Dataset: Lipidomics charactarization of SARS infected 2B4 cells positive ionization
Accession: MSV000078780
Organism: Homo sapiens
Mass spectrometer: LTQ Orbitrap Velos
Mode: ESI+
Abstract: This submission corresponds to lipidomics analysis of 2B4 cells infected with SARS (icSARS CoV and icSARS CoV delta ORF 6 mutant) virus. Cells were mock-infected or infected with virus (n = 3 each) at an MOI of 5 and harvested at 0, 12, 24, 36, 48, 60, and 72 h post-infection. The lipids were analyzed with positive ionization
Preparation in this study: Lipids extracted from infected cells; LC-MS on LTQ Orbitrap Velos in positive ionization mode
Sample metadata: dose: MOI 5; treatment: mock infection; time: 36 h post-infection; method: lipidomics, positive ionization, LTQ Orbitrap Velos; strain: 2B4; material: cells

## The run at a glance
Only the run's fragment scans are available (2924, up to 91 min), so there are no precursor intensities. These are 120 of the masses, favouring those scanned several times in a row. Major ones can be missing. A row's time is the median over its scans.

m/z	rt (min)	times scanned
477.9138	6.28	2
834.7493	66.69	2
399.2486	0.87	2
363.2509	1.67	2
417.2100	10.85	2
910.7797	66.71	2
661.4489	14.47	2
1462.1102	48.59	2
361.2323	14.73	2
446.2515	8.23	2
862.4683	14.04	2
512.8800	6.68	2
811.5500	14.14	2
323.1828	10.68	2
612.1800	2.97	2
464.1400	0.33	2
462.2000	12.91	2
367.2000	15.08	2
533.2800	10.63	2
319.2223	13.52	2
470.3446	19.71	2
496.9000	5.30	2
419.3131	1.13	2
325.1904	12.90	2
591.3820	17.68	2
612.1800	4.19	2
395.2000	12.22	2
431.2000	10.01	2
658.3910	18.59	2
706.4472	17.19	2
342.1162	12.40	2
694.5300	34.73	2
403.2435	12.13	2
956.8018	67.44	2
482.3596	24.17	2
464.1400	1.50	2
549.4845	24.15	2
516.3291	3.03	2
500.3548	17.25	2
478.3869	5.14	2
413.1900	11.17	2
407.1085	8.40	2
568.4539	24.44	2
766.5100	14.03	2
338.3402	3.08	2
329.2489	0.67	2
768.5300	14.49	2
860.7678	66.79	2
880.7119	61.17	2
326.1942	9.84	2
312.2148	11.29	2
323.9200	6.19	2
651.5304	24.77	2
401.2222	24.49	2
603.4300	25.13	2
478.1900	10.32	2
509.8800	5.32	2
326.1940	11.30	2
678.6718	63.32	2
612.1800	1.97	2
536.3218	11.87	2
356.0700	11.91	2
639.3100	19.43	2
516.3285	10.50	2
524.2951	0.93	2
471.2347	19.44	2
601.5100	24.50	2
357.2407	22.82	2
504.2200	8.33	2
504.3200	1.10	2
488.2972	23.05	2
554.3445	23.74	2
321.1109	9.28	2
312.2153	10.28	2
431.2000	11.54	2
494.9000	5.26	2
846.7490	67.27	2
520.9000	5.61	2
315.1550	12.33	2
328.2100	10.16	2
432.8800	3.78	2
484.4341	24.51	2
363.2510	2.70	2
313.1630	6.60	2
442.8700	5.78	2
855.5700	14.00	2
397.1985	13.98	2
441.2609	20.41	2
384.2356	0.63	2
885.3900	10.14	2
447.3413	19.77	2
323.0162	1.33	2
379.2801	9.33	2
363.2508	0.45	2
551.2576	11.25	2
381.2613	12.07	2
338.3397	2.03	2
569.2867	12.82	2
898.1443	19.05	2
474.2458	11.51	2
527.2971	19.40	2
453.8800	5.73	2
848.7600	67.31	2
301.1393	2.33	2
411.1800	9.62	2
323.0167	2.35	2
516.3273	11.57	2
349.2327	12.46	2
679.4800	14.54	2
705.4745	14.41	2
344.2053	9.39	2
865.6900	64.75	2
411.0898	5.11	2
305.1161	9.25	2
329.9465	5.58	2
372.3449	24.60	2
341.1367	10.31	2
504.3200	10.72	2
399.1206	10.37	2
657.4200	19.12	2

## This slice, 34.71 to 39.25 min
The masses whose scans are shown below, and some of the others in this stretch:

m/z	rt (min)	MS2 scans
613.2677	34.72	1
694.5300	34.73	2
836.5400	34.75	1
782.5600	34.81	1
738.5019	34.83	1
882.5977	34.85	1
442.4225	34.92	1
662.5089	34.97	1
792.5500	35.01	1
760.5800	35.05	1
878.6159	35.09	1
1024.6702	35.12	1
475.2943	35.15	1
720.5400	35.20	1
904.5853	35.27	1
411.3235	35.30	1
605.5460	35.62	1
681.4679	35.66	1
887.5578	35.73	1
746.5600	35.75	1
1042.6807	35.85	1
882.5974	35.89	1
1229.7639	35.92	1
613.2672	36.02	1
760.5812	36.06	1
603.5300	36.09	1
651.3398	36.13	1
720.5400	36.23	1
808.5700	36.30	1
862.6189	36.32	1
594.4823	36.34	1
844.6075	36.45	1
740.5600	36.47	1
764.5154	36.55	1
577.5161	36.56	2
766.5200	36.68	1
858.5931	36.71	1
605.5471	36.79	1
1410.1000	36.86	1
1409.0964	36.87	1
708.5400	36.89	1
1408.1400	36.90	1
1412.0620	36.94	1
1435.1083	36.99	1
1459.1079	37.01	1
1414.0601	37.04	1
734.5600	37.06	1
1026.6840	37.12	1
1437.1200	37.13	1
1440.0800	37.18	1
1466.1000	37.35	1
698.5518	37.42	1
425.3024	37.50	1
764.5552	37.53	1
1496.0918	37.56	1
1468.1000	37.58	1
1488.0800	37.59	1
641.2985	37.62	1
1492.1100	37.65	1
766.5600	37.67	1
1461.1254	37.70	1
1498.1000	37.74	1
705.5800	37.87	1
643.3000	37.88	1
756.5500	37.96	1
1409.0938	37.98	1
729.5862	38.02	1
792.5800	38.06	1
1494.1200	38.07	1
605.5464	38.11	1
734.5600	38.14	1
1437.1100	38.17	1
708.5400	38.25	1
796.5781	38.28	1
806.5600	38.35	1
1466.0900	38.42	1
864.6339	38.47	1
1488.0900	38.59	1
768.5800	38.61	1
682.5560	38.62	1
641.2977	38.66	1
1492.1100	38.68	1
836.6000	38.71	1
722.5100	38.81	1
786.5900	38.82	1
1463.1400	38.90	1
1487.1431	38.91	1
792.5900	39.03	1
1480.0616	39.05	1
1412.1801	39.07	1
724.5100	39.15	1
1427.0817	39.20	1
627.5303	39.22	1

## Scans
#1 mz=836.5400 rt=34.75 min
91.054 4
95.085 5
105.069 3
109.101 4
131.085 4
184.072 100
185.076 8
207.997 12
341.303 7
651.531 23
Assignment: Likely formula C46H78NO10P ([M+H]+, ion C46H79NO10P+). (p = 0.99). Likely class: Glycerophospholipids.
Assigned peaks:
  341.303 C21H41O3+
  184.072 C5H15NO4P+
  95.085 C7H11+

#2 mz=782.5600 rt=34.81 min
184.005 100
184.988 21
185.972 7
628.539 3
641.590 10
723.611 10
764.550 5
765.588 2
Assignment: Tentatively the lipid PC 34:1 (C42H82NO8P, [M+Na]+). Another ion of the same compound would help confirm this. (p = 0.65).
Assigned peaks:
  764.550 C42H80NNaO7P+

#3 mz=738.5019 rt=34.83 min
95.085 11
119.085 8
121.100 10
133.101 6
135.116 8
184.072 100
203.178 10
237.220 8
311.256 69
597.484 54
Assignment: The ion is C41H73NO8P+. (p = 1.00).
Assigned peaks:
  597.484 C39H65O4+
  311.256 C19H35O3+
  237.220 C16H29O+
  203.178 C15H23+
  184.072 C5H15NO4P+
  135.116 C10H15+
  133.101 C10H13+
  121.100 C9H13+
  119.085 C9H11+
  95.085 C7H11+

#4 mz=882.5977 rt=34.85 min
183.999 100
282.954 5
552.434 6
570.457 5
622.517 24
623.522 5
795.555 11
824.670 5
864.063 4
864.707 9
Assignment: Tentatively the lipid PC 44:10 (C52H84NO8P, [M+H]+). A better scan would help confirm this. (p = 0.69).
Assigned peaks:
  552.434 C29H63NO6P+
  183.999 C3H7NO6P+

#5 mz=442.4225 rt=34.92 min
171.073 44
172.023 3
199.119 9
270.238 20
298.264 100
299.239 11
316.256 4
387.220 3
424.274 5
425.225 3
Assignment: The ion is C27H56NO3+. A better scan would help confirm this. Some main peaks are unassigned, so the spectrum may be mixed.

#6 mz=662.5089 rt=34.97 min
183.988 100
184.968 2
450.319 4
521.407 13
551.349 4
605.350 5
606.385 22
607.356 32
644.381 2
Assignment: Best ion formula, uncertain: C36H73NO7P+. A better scan would help confirm this.

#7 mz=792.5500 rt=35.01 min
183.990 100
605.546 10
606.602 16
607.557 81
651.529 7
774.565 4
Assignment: Best ion formula, uncertain: C45H79NO8P+. A better scan would help confirm this. (p = 0.66).
Assigned peaks:
  605.546 C39H73O4+
  183.990 C7H5O4P+•

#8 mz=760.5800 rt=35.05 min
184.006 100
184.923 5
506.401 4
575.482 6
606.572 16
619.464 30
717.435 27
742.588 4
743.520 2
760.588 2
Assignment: Probably PC 34:1, C42H83NO8P, as [M]+. (p = 0.73).
Assigned peaks:
  760.588 precursor
  619.464 C34H68O7P+

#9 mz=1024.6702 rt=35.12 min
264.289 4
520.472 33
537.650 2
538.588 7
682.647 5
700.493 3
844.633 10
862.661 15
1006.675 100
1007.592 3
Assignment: Best ion formula, uncertain: C52H98NO18+.

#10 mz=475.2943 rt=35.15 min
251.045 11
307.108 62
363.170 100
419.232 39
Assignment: Likely formula C28H43O4P ([M+H]+, ion C28H44O4P+). (p = 0.99).
Chance of each structure for C28H43O4P [M+H]+:
  36% bis(2,4-ditert-butylphenyl) hydrogen phosphate, CC(C)(C)c1ccc(OP(=O)(O)Oc2ccc(C(C)(C)C)cc2C(C)(C)C)c(C(C)(C)C)c1
  64% not listed
Assigned peaks:
  419.232 C24H36O4P+
  363.170 C20H28O4P+
  307.108 C16H20O4P+
  251.045 C12H12O4P+

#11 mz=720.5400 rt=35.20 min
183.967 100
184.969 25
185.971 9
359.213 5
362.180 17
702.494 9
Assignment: Tentative formulas, best first: C39H80NO6P2+ 0.26.

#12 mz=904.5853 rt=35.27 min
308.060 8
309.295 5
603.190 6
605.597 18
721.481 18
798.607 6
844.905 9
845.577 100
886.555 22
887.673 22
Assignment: Best ion formula, uncertain: C47H87NO13P+. (p = 0.60).
Assigned peaks:
  886.555 C47H83O13P+•
  798.607 C45H84NO10+
  605.597 C44H77+

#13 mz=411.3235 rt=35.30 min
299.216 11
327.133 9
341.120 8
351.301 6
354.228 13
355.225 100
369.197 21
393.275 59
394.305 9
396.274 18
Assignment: Best ion formula, uncertain: C28H43O2+. A better scan would help confirm this.

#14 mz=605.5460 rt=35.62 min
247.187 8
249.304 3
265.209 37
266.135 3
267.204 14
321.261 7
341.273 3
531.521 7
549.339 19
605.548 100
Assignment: Best ion formula, uncertain: C39H73O4+. A better scan would help confirm this.

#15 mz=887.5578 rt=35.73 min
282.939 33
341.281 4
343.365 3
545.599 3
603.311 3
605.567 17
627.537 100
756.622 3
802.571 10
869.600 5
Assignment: Best ion formula, uncertain: C47H84O13P+. A better scan would help confirm this.

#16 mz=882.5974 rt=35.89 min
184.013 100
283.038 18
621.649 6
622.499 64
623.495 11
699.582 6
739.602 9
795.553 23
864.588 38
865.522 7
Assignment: Best ion formula, uncertain: C52H85NO8P+. A better scan would help confirm this. (p = 0.73).
Assigned peaks:
  864.588 C52H83NO7P+
  699.582 C45H80O3P+

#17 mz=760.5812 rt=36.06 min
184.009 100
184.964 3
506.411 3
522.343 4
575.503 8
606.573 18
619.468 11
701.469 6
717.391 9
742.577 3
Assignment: Likely formula C42H82NO8P ([M+H]+, ion C42H83NO8P+).

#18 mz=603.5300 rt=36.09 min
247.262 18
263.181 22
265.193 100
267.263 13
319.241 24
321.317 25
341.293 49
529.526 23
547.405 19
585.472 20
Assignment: Best ion formula, uncertain: C39H71O4+.

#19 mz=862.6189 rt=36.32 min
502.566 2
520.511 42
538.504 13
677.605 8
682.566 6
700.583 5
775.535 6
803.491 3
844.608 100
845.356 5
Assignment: Probably Hex2Cer 34:1;O2, C46H87NO13, as [M+H]+. A better scan would help confirm this. (p = 0.71).
Assigned peaks:
  844.608 C46H86NO12+
  700.583 C44H78NO5+
  677.605 C43H81O5+

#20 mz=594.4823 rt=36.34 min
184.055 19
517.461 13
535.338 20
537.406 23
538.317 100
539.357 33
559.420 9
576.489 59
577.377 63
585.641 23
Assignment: The ion is C32H69NO6P+. A better scan would help confirm this. Some main peaks are unassigned, so the spectrum may be mixed.

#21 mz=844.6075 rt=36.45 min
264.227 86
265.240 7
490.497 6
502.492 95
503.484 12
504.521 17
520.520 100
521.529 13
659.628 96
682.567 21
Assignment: Probably Hex2Cer 34:1;O2, C46H87NO13, as [M+H-H2O]+. A better scan would help confirm this. (p = 0.71).
Assigned peaks:
  659.628 C44H83O3+
  521.529 C35H69O2+
  490.497 C33H64NO+

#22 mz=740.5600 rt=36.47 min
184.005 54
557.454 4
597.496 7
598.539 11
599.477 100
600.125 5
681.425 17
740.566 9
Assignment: Best ion formula, uncertain: C42H79NO7P+. A better scan would help confirm this. (p = 0.81).
Assigned peaks:
  599.477 C35H68O5P+
  597.496 C36H70O4P+

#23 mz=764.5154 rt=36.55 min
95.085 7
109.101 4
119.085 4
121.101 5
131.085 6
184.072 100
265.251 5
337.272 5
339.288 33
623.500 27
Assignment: The ion is C43H75NO8P+. (p = 0.98).
Assigned peaks:
  623.500 C41H67O4+
  339.288 C21H39O3+
  337.272 C21H37O3+
  265.251 C18H33O+
  184.072 C5H15NO4P+
  131.085 C10H11+
  121.101 C9H13+
  119.085 C9H11+
  109.101 C8H13+
  95.085 C7H11+

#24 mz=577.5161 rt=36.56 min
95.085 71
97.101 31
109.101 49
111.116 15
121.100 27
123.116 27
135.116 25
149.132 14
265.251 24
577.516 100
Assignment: The ion is C37H69O4+. (p = 1.00). Likely class: Glycerolipids.
Assigned peaks:
  577.516 precursor
  265.251 C18H33O+
  149.132 C11H17+
  135.116 C10H15+
  123.116 C9H15+
  121.100 C9H13+
  111.116 C8H15+
  109.101 C8H13+
  97.101 C7H13+
  95.085 C7H11+

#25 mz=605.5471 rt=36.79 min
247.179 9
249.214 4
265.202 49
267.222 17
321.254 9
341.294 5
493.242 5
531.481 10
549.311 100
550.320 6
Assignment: Best ion formula, uncertain: C39H73O4+. A better scan would help confirm this. Some main peaks are unassigned, so the spectrum may be mixed.

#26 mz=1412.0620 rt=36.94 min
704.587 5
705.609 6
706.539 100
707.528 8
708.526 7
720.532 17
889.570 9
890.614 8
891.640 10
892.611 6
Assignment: Best ion formula, uncertain: C76H153N2O16P2+. Another ion of the same compound would help confirm this. Some main peaks are unassigned, so the spectrum may be mixed.

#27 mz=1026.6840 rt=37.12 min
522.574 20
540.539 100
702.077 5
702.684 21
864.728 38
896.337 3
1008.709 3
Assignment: Best ion formula, uncertain: C52H100NO18+. A better scan would help confirm this. Some main peaks are unassigned, so the spectrum may be mixed.

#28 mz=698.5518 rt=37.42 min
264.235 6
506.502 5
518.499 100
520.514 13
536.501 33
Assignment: Best ion formula, uncertain: C40H76NO8+. A better scan would help confirm this.

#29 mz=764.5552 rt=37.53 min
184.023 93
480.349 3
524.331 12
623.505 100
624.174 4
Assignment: Best ion formula, uncertain: C44H79NO7P+. A better scan would help confirm this.

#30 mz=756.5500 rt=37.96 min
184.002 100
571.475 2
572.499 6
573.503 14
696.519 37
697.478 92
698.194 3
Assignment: Losses from the precursor: C3H9N to 697.478. Tentative formulas, best first: C41H78N3O7S+ 0.17.

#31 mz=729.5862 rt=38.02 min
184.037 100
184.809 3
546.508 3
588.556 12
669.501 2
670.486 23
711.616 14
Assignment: Likely formula C41H81N2O6P ([M+H]+, ion C41H82N2O6P+). A better scan would help confirm this. (p = 0.80).
Assigned peaks:
  184.037 C4H11NO5P+

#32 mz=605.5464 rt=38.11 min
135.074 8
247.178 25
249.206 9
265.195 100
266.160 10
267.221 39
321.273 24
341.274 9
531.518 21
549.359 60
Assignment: Best ion formula, uncertain: C39H73O4+. A better scan would help confirm this.

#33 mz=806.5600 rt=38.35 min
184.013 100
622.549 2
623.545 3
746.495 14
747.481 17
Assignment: Best ion formula, uncertain: C46H81NO8P+. (p = 0.82)

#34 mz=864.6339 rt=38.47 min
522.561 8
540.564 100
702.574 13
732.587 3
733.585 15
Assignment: The ion is C46H90NO13+. A better scan would help confirm this.

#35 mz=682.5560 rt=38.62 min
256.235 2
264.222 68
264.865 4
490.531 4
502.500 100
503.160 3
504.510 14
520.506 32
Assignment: Reads as inorganic or metal-containing ion. (p = 0.80)

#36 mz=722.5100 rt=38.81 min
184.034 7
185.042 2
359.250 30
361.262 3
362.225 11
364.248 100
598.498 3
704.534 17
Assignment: The ion is C41H73NO7P+. (p = 0.90). Likely class: Glycerophospholipids. A better scan would help confirm this.
Assigned peaks:
  364.248 C21H34NO4+

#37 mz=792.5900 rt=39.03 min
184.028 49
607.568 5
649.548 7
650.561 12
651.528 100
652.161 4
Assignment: Best ion formula, uncertain: C46H83NO7P+. A better scan would help confirm this. (p = 0.69).
Assigned peaks:
  650.561 C40H77NO3P+
  184.028 C8H9O3P+•

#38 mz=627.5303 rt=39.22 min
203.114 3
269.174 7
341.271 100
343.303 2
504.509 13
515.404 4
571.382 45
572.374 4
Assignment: Best ion formula, uncertain: C41H71O4+. A better scan would help confirm this.

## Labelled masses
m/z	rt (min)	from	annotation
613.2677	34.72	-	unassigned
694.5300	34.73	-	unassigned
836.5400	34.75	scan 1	probably C46H78NO10P [M+H]+
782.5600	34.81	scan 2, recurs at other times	tentatively PC 34:1, C42H82NO8P [M+Na]+ (perhaps background, or a peak's tail)
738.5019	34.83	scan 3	C41H73NO8P+
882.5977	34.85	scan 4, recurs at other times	tentatively PC 44:10, C52H84NO8P [M+H]+ (perhaps background, or a peak's tail)
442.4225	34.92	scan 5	probably C27H56NO3+ (the spectrum may be mixed)
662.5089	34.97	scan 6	tentatively C36H73NO7P+
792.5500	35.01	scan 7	tentatively C45H79NO8P+
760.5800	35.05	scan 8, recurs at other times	likely PC 34:1, C42H83NO8P [M]+ (perhaps background, or a peak's tail)
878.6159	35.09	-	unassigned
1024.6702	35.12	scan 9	tentatively C52H98NO18+
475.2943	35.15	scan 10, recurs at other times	probably C28H43O4P [M+H]+ (perhaps background, or a peak's tail)
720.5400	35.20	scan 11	unassigned
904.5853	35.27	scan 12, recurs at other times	tentatively C47H87NO13P+ (perhaps background, or a peak's tail)
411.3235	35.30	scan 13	tentatively C28H43O2+
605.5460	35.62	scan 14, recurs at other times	tentatively C39H73O4+ (perhaps background, or a peak's tail)
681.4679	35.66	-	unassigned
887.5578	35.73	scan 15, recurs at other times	tentatively C47H84O13P+ (perhaps background, or a peak's tail)
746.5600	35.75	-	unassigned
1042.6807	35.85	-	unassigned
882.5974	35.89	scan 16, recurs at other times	tentatively C52H85NO8P+ (perhaps background, or a peak's tail)
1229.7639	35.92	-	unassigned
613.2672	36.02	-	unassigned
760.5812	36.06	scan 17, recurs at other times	probably C42H82NO8P [M+H]+ (perhaps background, or a peak's tail)
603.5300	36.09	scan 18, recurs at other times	tentatively C39H71O4+ (perhaps background, or a peak's tail)
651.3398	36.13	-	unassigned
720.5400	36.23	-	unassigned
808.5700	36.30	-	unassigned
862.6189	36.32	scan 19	likely Hex2Cer 34:1;O2, C46H87NO13 [M+H]+
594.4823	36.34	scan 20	probably C32H69NO6P+ (the spectrum may be mixed)
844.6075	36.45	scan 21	likely Hex2Cer 34:1;O2, C46H87NO13 [M+H-H2O]+
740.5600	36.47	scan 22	tentatively C42H79NO7P+
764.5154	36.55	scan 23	C43H75NO8P+
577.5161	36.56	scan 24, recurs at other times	C37H69O4+ (perhaps background, or a peak's tail)
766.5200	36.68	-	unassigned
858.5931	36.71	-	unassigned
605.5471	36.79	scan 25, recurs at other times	tentatively C39H73O4+ (the spectrum may be mixed) (perhaps background, or a peak's tail)
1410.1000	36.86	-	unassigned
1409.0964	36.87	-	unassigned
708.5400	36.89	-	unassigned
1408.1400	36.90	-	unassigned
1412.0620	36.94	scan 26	tentatively C76H153N2O16P2+ (the spectrum may be mixed)
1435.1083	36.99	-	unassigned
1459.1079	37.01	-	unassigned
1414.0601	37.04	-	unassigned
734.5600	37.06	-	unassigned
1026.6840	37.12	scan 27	tentatively C52H100NO18+ (the spectrum may be mixed)
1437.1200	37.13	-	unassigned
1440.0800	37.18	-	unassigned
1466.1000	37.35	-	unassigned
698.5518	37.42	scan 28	tentatively C40H76NO8+
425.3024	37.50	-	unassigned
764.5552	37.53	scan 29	tentatively C44H79NO7P+
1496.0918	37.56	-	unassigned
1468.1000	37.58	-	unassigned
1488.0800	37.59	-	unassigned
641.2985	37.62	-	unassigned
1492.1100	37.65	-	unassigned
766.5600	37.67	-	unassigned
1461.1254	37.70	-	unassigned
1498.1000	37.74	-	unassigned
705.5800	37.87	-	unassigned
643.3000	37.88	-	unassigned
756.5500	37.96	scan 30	unassigned
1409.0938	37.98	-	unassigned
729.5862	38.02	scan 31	probably C41H81N2O6P [M+H]+
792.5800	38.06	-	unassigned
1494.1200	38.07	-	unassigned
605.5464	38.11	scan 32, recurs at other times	tentatively C39H73O4+ (perhaps background, or a peak's tail)
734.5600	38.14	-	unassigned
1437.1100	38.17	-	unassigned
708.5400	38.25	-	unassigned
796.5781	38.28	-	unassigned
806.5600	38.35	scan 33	tentatively C46H81NO8P+
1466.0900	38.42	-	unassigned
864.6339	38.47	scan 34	probably C46H90NO13+
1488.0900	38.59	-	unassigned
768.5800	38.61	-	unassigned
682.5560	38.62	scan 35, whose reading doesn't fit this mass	unassigned
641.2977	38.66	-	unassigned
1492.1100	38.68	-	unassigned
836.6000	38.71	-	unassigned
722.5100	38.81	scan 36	probably C41H73NO7P+
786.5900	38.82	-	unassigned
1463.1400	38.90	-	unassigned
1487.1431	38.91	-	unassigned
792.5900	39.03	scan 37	tentatively C46H83NO7P+
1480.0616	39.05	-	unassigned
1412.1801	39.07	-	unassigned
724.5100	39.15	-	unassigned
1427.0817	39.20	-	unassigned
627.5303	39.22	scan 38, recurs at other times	tentatively C41H71O4+ (perhaps background, or a peak's tail)